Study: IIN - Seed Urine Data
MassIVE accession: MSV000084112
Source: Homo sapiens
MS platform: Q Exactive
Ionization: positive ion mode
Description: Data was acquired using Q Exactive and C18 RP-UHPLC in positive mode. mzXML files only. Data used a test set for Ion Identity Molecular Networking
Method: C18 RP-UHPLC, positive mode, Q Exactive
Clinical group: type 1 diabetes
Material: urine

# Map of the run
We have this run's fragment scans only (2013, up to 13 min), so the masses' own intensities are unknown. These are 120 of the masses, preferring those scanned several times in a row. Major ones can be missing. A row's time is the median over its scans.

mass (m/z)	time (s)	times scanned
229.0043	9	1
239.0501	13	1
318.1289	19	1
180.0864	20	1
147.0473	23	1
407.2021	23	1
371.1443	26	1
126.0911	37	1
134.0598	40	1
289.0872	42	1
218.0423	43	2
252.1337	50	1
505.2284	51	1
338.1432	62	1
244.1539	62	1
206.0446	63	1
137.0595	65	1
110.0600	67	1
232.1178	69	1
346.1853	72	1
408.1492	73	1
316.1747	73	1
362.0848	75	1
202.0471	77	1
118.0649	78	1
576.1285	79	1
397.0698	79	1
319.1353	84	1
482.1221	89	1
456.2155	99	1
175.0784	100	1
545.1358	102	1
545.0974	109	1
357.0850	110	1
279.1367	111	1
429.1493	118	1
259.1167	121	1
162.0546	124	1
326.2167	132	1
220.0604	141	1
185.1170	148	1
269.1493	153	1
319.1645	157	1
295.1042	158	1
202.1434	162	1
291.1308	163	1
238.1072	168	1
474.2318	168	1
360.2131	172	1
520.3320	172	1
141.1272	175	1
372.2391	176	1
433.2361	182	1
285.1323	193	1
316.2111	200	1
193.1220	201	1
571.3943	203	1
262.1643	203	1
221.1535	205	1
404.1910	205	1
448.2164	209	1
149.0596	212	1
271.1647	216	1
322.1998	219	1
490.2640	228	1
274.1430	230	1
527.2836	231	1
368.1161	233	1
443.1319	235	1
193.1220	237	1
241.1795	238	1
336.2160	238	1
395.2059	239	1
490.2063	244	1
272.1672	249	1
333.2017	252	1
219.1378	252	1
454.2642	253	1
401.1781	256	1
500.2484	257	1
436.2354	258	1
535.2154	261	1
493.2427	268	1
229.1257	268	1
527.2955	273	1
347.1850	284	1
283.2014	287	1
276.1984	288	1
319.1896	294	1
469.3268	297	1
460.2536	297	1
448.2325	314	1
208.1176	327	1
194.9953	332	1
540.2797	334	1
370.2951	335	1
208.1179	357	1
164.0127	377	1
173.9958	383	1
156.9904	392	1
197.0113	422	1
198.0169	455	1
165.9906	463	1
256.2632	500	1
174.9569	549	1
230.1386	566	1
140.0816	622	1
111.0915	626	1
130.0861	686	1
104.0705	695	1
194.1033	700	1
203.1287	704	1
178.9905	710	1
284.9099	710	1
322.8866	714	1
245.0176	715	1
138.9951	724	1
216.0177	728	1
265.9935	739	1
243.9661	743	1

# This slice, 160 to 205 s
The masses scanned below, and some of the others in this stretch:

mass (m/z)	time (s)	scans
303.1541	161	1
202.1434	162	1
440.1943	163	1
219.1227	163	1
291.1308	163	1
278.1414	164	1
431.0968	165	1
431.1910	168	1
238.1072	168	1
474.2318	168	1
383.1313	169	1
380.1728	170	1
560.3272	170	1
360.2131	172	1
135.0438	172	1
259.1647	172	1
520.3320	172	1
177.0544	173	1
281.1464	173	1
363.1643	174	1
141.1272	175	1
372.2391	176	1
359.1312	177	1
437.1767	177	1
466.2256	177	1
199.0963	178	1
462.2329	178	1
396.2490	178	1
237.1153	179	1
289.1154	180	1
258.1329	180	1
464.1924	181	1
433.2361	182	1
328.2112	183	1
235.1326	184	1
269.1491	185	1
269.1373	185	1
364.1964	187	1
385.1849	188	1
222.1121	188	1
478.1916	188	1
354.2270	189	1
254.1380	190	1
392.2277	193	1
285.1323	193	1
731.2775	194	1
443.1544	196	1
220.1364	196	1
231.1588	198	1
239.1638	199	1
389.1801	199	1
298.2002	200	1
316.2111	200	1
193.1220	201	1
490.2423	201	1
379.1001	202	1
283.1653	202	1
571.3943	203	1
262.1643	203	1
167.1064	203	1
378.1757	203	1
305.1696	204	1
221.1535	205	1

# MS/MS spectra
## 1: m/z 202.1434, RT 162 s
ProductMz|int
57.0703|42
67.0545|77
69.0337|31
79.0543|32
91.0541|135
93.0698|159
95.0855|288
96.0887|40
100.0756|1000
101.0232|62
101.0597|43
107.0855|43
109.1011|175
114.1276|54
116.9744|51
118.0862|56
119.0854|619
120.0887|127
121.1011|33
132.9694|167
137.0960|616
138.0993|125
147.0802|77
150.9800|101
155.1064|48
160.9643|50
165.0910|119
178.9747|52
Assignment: C10H20NO3+; most likely C10H19NO3 as [M+H]+. No structure assigned. Estimated probability 0.94.
Annotated peaks:
- 57.0703 C4H9+
- 67.0545 C5H7+
- 91.0541 C7H7+
- 93.0698 C7H9+
- 95.0855 C7H11+
- 100.0756 C5H10NO+
- 101.0232 C4H5O3+
- 101.0597 C5H9O2+
- 107.0855 C8H11+
- 109.1011 C8H13+ (C2H7NO3 lost)
- 114.1276 C7H16N+ (C3H4O3 lost)
- 118.0862 C5H12NO2+ (C5H8O lost)
- 119.0854 C9H11+
- 137.0960 C9H13O+
- 155.1064 C9H15O2+ (CH5NO lost)

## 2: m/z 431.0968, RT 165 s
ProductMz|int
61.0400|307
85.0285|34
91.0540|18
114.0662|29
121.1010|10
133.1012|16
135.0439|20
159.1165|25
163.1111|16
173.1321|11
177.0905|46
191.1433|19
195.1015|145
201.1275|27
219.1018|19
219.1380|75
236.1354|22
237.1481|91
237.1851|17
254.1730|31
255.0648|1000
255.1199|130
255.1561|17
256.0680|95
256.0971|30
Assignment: C21H19O10+; most likely C21H18O10 as [M+H]+. No structure assigned. Estimated probability 0.95.
Annotated peaks:
- 177.0905 C11H13O2+
- 255.0648 C15H11O4+

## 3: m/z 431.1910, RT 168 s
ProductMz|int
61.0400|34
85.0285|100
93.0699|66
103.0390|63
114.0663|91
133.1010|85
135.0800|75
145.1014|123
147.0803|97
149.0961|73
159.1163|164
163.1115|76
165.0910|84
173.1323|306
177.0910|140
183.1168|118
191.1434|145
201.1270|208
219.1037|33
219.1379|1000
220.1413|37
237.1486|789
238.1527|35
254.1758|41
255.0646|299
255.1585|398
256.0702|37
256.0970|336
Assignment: C20H31O10+; most likely C20H30O10 as [M+H]+. No structure assigned. Estimated probability 0.95.
Annotated peaks:
- 85.0285 C4H5O2+
- 93.0699 C7H9+
- 103.0390 C4H7O3+
- 133.1010 C10H13+
- 135.0800 C9H11O+
- 145.1014 C11H13+
- 147.0803 C10H11O+
- 149.0961 C10H13O+
- 159.1163 C12H15+
- 163.1115 C11H15O+
- 165.0910 C10H13O2+
- 173.1323 C13H17+
- 177.0910 C11H13O2+
- 183.1168 C14H15+
- 191.1434 C13H19O+
- 201.1270 C14H17O+
- 219.1379 C14H19O2+
- 237.1486 C14H21O3+
- 255.1585 C14H23O4+

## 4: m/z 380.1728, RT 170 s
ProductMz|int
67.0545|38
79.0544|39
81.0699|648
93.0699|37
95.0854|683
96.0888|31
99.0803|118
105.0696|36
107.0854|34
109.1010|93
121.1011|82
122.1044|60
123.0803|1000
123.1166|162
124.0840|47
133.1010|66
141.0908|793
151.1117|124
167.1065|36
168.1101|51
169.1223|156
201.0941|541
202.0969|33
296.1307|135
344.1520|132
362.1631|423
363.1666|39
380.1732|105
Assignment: Level 4: C16H29NO7S | [M+H]+.
Annotated peaks:
- 81.0699 C6H9+
- 95.0854 C7H11+
- 99.0803 C6H11O+
- 109.1010 C8H13+
- 121.1011 C9H13+
- 123.0803 C8H11O+
- 123.1166 C9H15+
- 133.1010 C10H13+
- 141.0908 C8H13O2+
- 151.1117 C10H15O+
- 169.1223 C10H17O2+
- 201.0941 C10H17O2S+
- 296.1307 C15H22NO3S+
- 344.1520 C16H26NO5S+ (2 H2O lost)
- 362.1631 C16H28NO6S+ (H2O lost)
- 380.1732 precursor

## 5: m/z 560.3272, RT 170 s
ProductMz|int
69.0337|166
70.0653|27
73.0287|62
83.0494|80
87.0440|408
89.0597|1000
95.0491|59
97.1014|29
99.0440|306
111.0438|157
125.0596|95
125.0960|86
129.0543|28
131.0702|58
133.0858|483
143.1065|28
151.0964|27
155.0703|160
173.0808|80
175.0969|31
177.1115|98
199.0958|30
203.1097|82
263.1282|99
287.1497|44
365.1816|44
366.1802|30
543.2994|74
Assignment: C24H50NO13+; most likely C24H46O13 as [M+NH4]+. No structure assigned. Estimated probability 0.97.
Annotated peaks:
- 69.0337 C4H5O+
- 73.0287 C3H5O2+
- 83.0494 C5H7O+
- 87.0440 C4H7O2+
- 89.0597 C4H9O2+
- 95.0491 C6H7O+
- 99.0440 C5H7O2+
- 111.0438 C6H7O2+
- 125.0596 C7H9O2+
- 125.0960 C8H13O+
- 131.0702 C6H11O3+
- 133.0858 C6H13O3+
- 155.0703 C8H11O3+
- 173.0808 C8H13O4+
- 177.1115 C8H17O4+
- 263.1282 C15H19O4+
- 287.1497 C14H23O6+
- 543.2994 C24H47O13+ (NH3 lost)

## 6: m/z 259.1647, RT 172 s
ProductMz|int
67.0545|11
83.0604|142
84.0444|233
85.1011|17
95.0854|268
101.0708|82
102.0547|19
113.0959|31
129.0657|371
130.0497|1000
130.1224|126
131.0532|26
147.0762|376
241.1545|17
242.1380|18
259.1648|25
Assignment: Tentatively 4-methylhexanoylglutamine, CCC(C)CCC(=O)NC(CCC(N)=O)C(=O)O or a related isomer (C12H22N2O4, [M+H]+). Estimated probability 0.53. Class: Carboxylic acids and derivatives.
Annotated peaks:
- 83.0604 C4H7N2+
- 84.0444 C4H6NO+
- 95.0854 C7H11+
- 101.0708 C4H9N2O+
- 129.0657 C5H9N2O2+
- 130.0497 C5H8NO3+
- 130.1224 C7H16NO+
- 147.0762 C5H11N2O3+
- 259.1648 precursor

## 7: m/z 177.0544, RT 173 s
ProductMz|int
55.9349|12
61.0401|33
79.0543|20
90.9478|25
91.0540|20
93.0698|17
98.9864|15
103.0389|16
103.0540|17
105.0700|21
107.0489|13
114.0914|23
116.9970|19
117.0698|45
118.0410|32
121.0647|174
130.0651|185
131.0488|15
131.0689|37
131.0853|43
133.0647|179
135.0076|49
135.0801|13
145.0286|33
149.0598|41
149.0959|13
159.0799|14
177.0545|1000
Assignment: C10H9O3+; most likely C10H8O3 as [M+H]+. No structure assigned. Estimated probability 0.97.
Annotated peaks:
- 79.0543 C6H7+ (C4H2O3 lost)
- 91.0540 C7H7+ (C3H2O3 lost)
- 93.0698 C7H9+ (C3O3 lost)
- 103.0540 C8H7+ (C2H2O3 lost)
- 105.0700 C8H9+ (C2O3 lost)
- 107.0489 C7H7O+ (C3H2O2 lost)
- 118.0410 C8H6O+•
- 121.0647 C8H9O+ (C2O2 lost)
- 131.0488 C9H7O+ (CH2O2 lost)
- 133.0647 C9H9O+ (CO2 lost)
- 145.0286 C9H5O2+ (CH4O lost)
- 149.0598 C9H9O2+ (CO lost)
- 177.0545 precursor

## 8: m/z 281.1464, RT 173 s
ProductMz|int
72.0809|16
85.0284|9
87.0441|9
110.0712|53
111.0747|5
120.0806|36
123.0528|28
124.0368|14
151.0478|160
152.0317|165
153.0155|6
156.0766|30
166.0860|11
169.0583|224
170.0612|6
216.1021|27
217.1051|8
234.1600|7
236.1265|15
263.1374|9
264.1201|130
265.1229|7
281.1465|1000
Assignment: Appears at about the same time as scan 6, and together they fit one molecule, C12H22N2O4, as [M+H]+ there and [M+Na]+ here. So this ion is probably C12H22N2NaO4+.
Annotated peaks:
- 72.0809 C4H10N+
- 85.0284 C4H5O2+
- 87.0441 C4H7O2+
- 120.0806 C8H10N+
- 123.0528 C4H8N2NaO+
- 124.0368 C4H7NNaO2+
- 151.0478 C5H8N2NaO2+
- 152.0317 C5H7NNaO3+
- 166.0860 C9H12NO2+
- 169.0583 C5H10N2NaO3+
- 236.1265 C11H19NNaO3+ (CH3NO lost)
- 263.1374 C12H20N2NaO3+ (H2O lost)
- 264.1201 C12H19NNaO4+ (NH3 lost)
- 281.1465 precursor

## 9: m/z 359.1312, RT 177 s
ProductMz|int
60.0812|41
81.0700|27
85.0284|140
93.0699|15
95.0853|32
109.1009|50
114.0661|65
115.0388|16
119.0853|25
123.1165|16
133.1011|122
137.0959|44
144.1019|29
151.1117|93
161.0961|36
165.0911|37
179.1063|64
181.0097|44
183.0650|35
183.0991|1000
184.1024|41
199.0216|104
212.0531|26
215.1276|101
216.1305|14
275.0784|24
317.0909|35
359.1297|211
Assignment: C14H24NaO9+; most likely C14H24O9 as [M+Na]+. No structure assigned. Estimated probability 0.94.
Annotated peaks:
- 85.0284 C4H5O2+
- 109.1009 C8H13+
- 133.1011 C10H13+
- 137.0959 C9H13O+
- 151.1117 C10H15O+
- 179.1063 C11H15O2+
- 181.0097 C6H6NaO5+
- 183.0991 C8H16NaO3+
- 199.0216 C6H8NaO6+
- 215.1276 C11H19O4+
- 359.1297 precursor

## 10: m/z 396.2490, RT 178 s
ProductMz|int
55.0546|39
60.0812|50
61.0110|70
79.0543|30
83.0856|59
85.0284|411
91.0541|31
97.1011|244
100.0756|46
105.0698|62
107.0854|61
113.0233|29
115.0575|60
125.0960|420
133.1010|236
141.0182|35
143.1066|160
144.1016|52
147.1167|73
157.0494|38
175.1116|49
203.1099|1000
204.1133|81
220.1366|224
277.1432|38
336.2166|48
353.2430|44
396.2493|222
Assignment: Fragments with one fitting formula: 147.1167 C11H15+, 144.1016 C7H14NO2+, 143.1066 C8H15O2+, 133.1010 C10H13+, 125.0960 C8H13O+, 107.0854 C8H11+, 105.0698 C8H9+, 97.1011 C7H13+, 85.0284 C4H5O2+, 83.0856 C6H11+. Commonly read as 85.0284 (the acylcarnitine marker), though other structures fit.

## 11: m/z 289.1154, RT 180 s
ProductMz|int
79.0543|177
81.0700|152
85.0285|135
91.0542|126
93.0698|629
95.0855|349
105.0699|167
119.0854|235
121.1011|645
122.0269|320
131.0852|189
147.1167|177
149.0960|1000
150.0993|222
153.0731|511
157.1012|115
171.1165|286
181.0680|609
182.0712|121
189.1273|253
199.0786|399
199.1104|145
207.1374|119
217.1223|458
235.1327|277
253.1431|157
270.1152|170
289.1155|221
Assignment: C13H18N2NaO4+; most likely C13H18N2O4 as [M+Na]+. No structure assigned. This scan alone may not settle the call. Estimated probability 0.72.
Annotated peaks:
- 79.0543 C6H7+
- 81.0700 C6H9+
- 85.0285 C4H5O2+
- 91.0542 C7H7+
- 93.0698 C7H9+
- 95.0855 C7H11+
- 105.0699 C8H9+
- 119.0854 C9H11+
- 121.1011 C9H13+
- 131.0852 C10H11+
- 147.1167 C11H15+
- 149.0960 C10H13O+
- 157.1012 C12H13+
- 289.1155 precursor

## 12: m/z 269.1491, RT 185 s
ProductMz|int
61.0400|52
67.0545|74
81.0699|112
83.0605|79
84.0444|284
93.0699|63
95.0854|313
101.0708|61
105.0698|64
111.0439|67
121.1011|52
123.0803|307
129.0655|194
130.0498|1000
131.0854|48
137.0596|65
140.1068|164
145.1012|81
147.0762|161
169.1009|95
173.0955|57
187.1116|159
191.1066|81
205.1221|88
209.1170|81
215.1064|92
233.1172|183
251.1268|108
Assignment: Level 3: related to FA 10:2 amide of glutamine, with -C2H4 (-28.0313 Da). (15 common, 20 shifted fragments) Likely C13H20N2O4, observed as [M+H]+. Suggests C2H4 fewer (chain two carbons shorter). The scaffold is a hypothesis.
Annotated peaks:
- 67.0545 C5H7+
- 81.0699 C6H9+
- 83.0605 C4H7N2+
- 84.0444 C4H6NO+
- 93.0699 C7H9+
- 95.0854 C7H11+
- 101.0708 C4H9N2O+
- 105.0698 C8H9+
- 121.1011 C9H13+
- 123.0803 C8H11O+
- 129.0655 C5H9N2O2+
- 130.0498 C5H8NO3+
- 131.0854 C10H11+
- 140.1068 C8H14NO+
- 145.1012 C11H13+
- 147.0762 C5H11N2O3+
- 173.0955 C12H13O+
- 191.1066 C12H15O2+ (CH6N2O2 lost)

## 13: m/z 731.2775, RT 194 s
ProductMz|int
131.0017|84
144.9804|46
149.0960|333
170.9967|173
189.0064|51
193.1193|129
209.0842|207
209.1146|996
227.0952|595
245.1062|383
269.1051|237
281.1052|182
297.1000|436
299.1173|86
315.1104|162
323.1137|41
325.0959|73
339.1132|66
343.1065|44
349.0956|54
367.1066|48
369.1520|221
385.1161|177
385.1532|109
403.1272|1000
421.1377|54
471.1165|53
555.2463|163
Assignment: Neutral losses: C6H8O6 to 555.2463. Fragments with one fitting formula: 149.0960 C10H13O+.

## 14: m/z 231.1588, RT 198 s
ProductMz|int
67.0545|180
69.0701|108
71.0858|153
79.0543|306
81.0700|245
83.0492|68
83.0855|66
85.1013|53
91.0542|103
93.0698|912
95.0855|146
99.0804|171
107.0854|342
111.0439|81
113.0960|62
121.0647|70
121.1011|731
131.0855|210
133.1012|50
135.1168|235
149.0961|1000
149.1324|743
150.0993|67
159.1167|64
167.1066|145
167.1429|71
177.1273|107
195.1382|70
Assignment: The ion is C12H23O4+. Estimated probability 1.00.
Annotated peaks:
- 67.0545 C5H7+
- 69.0701 C5H9+
- 71.0858 C5H11+
- 79.0543 C6H7+
- 81.0700 C6H9+
- 83.0492 C5H7O+
- 83.0855 C6H11+
- 85.1013 C6H13+
- 91.0542 C7H7+
- 93.0698 C7H9+
- 95.0855 C7H11+
- 99.0804 C6H11O+
- 107.0854 C8H11+
- 111.0439 C6H7O2+
- 113.0960 C7H13O+
- 121.0647 C8H9O+
- 121.1011 C9H13+
- 131.0855 C10H11+
- 133.1012 C10H13+
- 135.1168 C10H15+
- 149.0961 C10H13O+
- 149.1324 C11H17+
- 159.1167 C12H15+
- 167.1066 C10H15O2+
- 167.1429 C11H19O+ (CH2O2 + H2O lost)
- 177.1273 C12H17O+ (3 H2O lost)
- 195.1382 C12H19O2+ (2 H2O lost)

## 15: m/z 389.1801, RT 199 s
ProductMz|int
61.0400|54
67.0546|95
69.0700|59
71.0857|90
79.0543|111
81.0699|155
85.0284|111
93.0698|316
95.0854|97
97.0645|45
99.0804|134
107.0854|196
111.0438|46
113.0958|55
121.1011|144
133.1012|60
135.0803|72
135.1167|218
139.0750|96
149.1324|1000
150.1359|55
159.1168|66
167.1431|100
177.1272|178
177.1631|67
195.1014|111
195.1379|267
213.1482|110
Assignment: The ion is C18H29O9+. Estimated probability 0.99.
Annotated peaks:
- 67.0546 C5H7+
- 69.0700 C5H9+
- 71.0857 C5H11+
- 79.0543 C6H7+
- 81.0699 C6H9+
- 85.0284 C4H5O2+
- 93.0698 C7H9+
- 95.0854 C7H11+
- 97.0645 C6H9O+
- 99.0804 C6H11O+
- 107.0854 C8H11+
- 111.0438 C6H7O2+
- 113.0958 C7H13O+
- 121.1011 C9H13+
- 133.1012 C10H13+
- 135.0803 C9H11O+
- 135.1167 C10H15+
- 139.0750 C8H11O2+
- 149.1324 C11H17+
- 159.1168 C12H15+
- 167.1431 C11H19O+
- 177.1272 C12H17O+
- 177.1631 C13H21+
- 195.1014 C11H15O3+
- 195.1379 C12H19O2+
- 213.1482 C12H21O3+

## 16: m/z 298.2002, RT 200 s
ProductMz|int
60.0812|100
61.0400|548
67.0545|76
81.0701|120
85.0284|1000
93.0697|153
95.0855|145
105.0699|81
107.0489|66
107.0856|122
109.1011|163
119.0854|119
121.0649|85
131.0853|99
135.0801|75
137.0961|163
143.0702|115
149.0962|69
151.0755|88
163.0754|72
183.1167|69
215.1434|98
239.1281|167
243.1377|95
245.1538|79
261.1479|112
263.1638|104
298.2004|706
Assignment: Fragments are those of a acylcarnitine. Mass fits CAR 9:2, C16H27NO4, as [M+H]+.
Annotated peaks:
- 60.0812 C3H10N+
- 67.0545 C5H7+
- 81.0701 C6H9+
- 85.0284 C4H5O2+
- 93.0697 C7H9+
- 95.0855 C7H11+
- 105.0699 C8H9+
- 107.0489 C7H7O+
- 107.0856 C8H11+
- 109.1011 C8H13+
- 119.0854 C9H11+
- 121.0649 C8H9O+
- 131.0853 C10H11+
- 135.0801 C9H11O+
- 137.0961 C9H13O+
- 143.0702 C7H11O3+
- 149.0962 C10H13O+
- 151.0755 C9H11O2+
- 163.0754 C10H11O2+
- 183.1167 C14H15+
- 215.1434 C15H19O+
- 239.1281 C13H19O4+ (C3H9N lost)
- 245.1538 C16H21O2+ (2 H2O + NH3 lost)
- 263.1638 C16H23O3+ (H2O + NH3 lost)
- 298.2004 precursor

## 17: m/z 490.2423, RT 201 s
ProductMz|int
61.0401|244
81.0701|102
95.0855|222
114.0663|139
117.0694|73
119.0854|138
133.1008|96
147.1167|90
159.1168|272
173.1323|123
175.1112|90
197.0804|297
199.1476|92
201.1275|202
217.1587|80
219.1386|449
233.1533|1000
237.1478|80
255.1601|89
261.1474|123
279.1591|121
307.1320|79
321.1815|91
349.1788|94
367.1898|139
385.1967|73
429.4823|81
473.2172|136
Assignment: Tentative composition C26H36NO8+. Estimated probability 0.74.
Chance of each structure for C26H32O8 [M+NH4]+:
- Obacunoic acid, CC(C)(O)C1CC(=O)C2(C)C(CCC3(C)C(c4ccoc4)OC(=O)C4OC432)C1(C)C=CC(=O)O: 21%
- none of these: 79%
Annotated peaks:
- 81.0701 C6H9+
- 95.0855 C7H11+
- 117.0694 C9H9+
- 119.0854 C9H11+
- 133.1008 C10H13+
- 147.1167 C11H15+
- 159.1168 C12H15+
- 173.1323 C13H17+
- 175.1112 C12H15O+
- 197.0804 C10H13O4+
- 199.1476 C15H19+
- 201.1275 C14H17O+
- 217.1587 C15H21O+
- 219.1386 C14H19O2+
- 233.1533 C15H21O2+
- 237.1478 C14H21O3+
- 261.1474 C16H21O3+
- 279.1591 C16H23O4+
- 349.1788 C23H25O3+
- 367.1898 C23H27O4+
- 473.2172 C26H33O8+ (NH3 lost)

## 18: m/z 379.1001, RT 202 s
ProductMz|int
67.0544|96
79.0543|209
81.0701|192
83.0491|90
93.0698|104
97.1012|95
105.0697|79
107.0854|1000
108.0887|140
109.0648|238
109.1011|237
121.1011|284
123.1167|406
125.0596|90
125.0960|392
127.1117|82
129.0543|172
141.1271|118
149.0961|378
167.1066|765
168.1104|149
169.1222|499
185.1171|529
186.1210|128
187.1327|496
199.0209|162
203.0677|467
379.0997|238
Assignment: Neutral losses: C6H8O6 to 203.0677. Fragments with one fitting formula: 169.1222 C10H17O2+, 149.0961 C10H13O+, 141.1271 C9H17O+, 129.0543 C6H9O3+, 127.1117 C8H15O+, 125.0960 C8H13O+, 125.0596 C7H9O2+, 123.1167 C9H15+, 121.1011 C9H13+, 109.1011 C8H13+, 109.0648 C7H9O+, 107.0854 C8H11+, 105.0697 C8H9+, 97.1012 C7H13+, 93.0698 C7H9+, 83.0491 C5H7O+, 81.0701 C6H9+, 79.0543 C6H7+, 67.0544 C5H7+. Tentative formulas, best first: C16H20NaO9+ 0.22; C12H20N4O8P+ 0.17.

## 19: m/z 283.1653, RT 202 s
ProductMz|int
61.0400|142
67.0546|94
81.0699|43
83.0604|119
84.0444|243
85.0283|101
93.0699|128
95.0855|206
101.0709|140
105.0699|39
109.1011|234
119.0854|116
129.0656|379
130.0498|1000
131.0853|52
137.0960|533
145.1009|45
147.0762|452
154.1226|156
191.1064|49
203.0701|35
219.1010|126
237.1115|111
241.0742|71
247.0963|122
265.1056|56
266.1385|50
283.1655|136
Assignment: The ion is C14H23N2O4+. Estimated probability 0.99.
Annotated peaks:
- 67.0546 C5H7+
- 81.0699 C6H9+
- 83.0604 C4H7N2+
- 84.0444 C4H6NO+
- 85.0283 C4H5O2+
- 93.0699 C7H9+
- 95.0855 C7H11+
- 101.0709 C4H9N2O+
- 109.1011 C8H13+
- 119.0854 C9H11+
- 129.0656 C5H9N2O2+
- 130.0498 C5H8NO3+
- 131.0853 C10H11+
- 137.0960 C9H13O+
- 145.1009 C11H13+
- 147.0762 C5H11N2O3+
- 154.1226 C9H16NO+
- 191.1064 C12H15O2+ (C2H8N2O2 lost)
- 219.1010 C13H15O3+
- 237.1115 C13H17O4+ (CH6N2 lost)
- 266.1385 C14H20NO4+ (NH3 lost)
- 283.1655 precursor

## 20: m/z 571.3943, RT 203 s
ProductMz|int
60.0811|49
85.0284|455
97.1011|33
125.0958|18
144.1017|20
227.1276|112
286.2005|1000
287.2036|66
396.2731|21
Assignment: The ion is C30H55N2O8+. Estimated probability 0.97.
Annotated peaks:
- 60.0811 C3H10N+
- 85.0284 C4H5O2+
- 227.1276 C12H19O4+
- 286.2005 C15H28NO4+

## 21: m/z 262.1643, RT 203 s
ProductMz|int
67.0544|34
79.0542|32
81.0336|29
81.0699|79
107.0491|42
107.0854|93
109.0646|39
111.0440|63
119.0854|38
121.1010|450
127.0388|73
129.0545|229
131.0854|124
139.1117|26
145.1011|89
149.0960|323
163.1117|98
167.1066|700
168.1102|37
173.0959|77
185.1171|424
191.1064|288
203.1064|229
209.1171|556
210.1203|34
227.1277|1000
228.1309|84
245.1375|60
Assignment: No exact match. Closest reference: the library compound, CCCCCCC(C(=O)O)C(O)CC(=O)O ([M+NH4]+ 250.1649), shifted by +12.0000 (+C). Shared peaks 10, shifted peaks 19. Likely C12H20O5, observed as [M+NH4]+. The formula is firmer than the structure.
Annotated peaks:
- 79.0542 C6H7+
- 81.0336 C5H5O+
- 81.0699 C6H9+
- 107.0491 C7H7O+
- 107.0854 C8H11+
- 109.0646 C7H9O+
- 111.0440 C6H7O2+
- 119.0854 C9H11+
- 121.1010 C9H13+
- 131.0854 C10H11+
- 139.1117 C9H15O+
- 145.1011 C11H13+
- 149.0960 C10H13O+
- 163.1117 C11H15O+
- 167.1066 C10H15O2+
- 185.1171 C10H17O3+ (C2H7NO2 lost)
- 191.1064 C12H15O2+
- 209.1171 C12H17O3+ (2 H2O + NH3 lost)
- 227.1277 C12H19O4+ (H2O + NH3 lost)

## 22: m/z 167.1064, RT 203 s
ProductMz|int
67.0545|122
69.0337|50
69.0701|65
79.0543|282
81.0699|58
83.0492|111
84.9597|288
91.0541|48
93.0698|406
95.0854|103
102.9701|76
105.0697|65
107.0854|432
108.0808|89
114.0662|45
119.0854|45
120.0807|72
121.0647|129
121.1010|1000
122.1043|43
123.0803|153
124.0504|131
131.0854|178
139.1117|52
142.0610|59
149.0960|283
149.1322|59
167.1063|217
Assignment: The ion is C10H15O2+. Estimated probability 1.00.
Annotated peaks:
- 67.0545 C5H7+
- 69.0337 C4H5O+ (C6H10O lost)
- 69.0701 C5H9+ (C5H6O2 lost)
- 79.0543 C6H7+ (C4H8O2 lost)
- 81.0699 C6H9+ (C4H6O2 lost)
- 83.0492 C5H7O+ (C5H8O lost)
- 91.0541 C7H7+ (C3H8O2 lost)
- 93.0698 C7H9+ (C3H6O2 lost)
- 95.0854 C7H11+ (C3H4O2 lost)
- 105.0697 C8H9+ (C2H6O2 lost)
- 107.0854 C8H11+ (C2H4O2 lost)
- 119.0854 C9H11+ (CH4O2 lost)
- 121.0647 C8H9O+ (C2H6O lost)
- 121.1010 C9H13+ (CH2O2 lost)
- 123.0803 C8H11O+ (C2H4O lost)
- 131.0854 C10H11+ (2 H2O lost)
- 139.1117 C9H15O+ (CO lost)
- 149.0960 C10H13O+ (H2O lost)
- 167.1063 precursor

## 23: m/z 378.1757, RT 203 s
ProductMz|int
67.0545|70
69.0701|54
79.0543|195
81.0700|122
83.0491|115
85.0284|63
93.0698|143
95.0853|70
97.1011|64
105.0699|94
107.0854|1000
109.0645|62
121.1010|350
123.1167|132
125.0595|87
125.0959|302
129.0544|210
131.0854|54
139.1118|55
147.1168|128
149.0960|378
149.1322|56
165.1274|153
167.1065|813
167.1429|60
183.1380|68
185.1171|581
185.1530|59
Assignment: C16H28NO9+; most likely C16H24O9 as [M+NH4]+. No structure assigned. Estimated probability 0.96.
Annotated peaks:
- 67.0545 C5H7+
- 69.0701 C5H9+
- 79.0543 C6H7+
- 81.0700 C6H9+
- 83.0491 C5H7O+
- 85.0284 C4H5O2+
- 93.0698 C7H9+
- 95.0853 C7H11+
- 97.1011 C7H13+
- 105.0699 C8H9+
- 107.0854 C8H11+
- 109.0645 C7H9O+
- 121.1010 C9H13+
- 123.1167 C9H15+
- 125.0595 C7H9O2+
- 125.0959 C8H13O+
- 129.0544 C6H9O3+
- 131.0854 C10H11+
- 139.1118 C9H15O+
- 147.1168 C11H15+
- 149.0960 C10H13O+
- 149.1322 C11H17+
- 165.1274 C11H17O+
- 167.1065 C10H15O2+
- 167.1429 C11H19O+
- 183.1380 C11H19O2+
- 185.1171 C10H17O3+
- 185.1530 C11H21O2+

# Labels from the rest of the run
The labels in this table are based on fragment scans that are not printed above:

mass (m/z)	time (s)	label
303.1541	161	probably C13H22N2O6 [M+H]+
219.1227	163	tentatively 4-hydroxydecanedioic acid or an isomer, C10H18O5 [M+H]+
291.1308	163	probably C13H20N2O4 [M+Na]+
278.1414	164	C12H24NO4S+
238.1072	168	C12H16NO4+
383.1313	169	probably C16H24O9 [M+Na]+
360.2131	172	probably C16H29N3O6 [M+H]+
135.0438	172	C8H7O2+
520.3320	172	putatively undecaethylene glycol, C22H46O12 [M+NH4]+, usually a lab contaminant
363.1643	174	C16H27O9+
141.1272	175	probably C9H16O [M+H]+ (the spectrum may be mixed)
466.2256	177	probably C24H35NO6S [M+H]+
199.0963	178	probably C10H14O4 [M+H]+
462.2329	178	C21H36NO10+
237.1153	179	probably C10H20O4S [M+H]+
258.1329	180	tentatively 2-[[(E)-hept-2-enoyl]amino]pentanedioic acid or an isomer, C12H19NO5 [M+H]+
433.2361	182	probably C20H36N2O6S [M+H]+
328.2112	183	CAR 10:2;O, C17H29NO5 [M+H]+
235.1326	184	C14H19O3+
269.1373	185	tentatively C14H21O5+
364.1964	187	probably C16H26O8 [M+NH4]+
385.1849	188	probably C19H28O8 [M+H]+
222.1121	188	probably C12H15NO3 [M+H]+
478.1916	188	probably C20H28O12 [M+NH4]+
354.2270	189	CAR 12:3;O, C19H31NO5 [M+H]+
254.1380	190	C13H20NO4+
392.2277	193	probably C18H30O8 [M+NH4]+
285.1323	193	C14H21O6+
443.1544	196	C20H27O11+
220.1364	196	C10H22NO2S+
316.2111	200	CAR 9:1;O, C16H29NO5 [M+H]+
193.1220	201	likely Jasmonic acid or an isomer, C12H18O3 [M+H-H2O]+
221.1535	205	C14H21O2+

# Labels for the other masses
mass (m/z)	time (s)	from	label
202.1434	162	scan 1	probably C10H19NO3 [M+H]+
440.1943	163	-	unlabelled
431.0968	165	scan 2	probably C21H18O10 [M+H]+
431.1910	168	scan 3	probably C20H30O10 [M+H]+
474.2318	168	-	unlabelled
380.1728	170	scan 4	probably C16H29NO7S [M+H]+
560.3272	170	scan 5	probably C24H46O13 [M+NH4]+
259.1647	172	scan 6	tentatively 4-methylhexanoylglutamine or an isomer, C12H22N2O4 [M+H]+
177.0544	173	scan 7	probably C10H8O3 [M+H]+
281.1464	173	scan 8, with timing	probably [M+Na]+ of the molecule that gives 259.1647 (tentatively 4-methylhexanoylglutamine or an isomer)
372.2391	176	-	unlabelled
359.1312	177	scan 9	probably C14H24O9 [M+Na]+
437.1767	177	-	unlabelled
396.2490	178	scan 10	unlabelled
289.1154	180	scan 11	probably C13H18N2O4 [M+Na]+
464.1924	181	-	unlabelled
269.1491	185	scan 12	probably C13H20N2O4 [M+H]+
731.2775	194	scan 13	unlabelled
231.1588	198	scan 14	C12H23O4+
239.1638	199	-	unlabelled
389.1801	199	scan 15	C18H29O9+
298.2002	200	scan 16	CAR 9:2, C16H27NO4 [M+H]+
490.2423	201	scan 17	tentatively C26H36NO8+
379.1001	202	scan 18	unlabelled
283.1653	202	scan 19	C14H23N2O4+
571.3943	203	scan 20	C30H55N2O8+
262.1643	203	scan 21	probably C12H20O5 [M+NH4]+
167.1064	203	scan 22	C10H15O2+
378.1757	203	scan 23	probably C16H24O9 [M+NH4]+
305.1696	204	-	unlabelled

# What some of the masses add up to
- At 172 s, 2 masses probably come from one molecule, tentatively 4-methylhexanoylglutamine or an isomer (C12H22N2O4): 259.1647 [M+H]+ and 281.1464 [M+Na]+.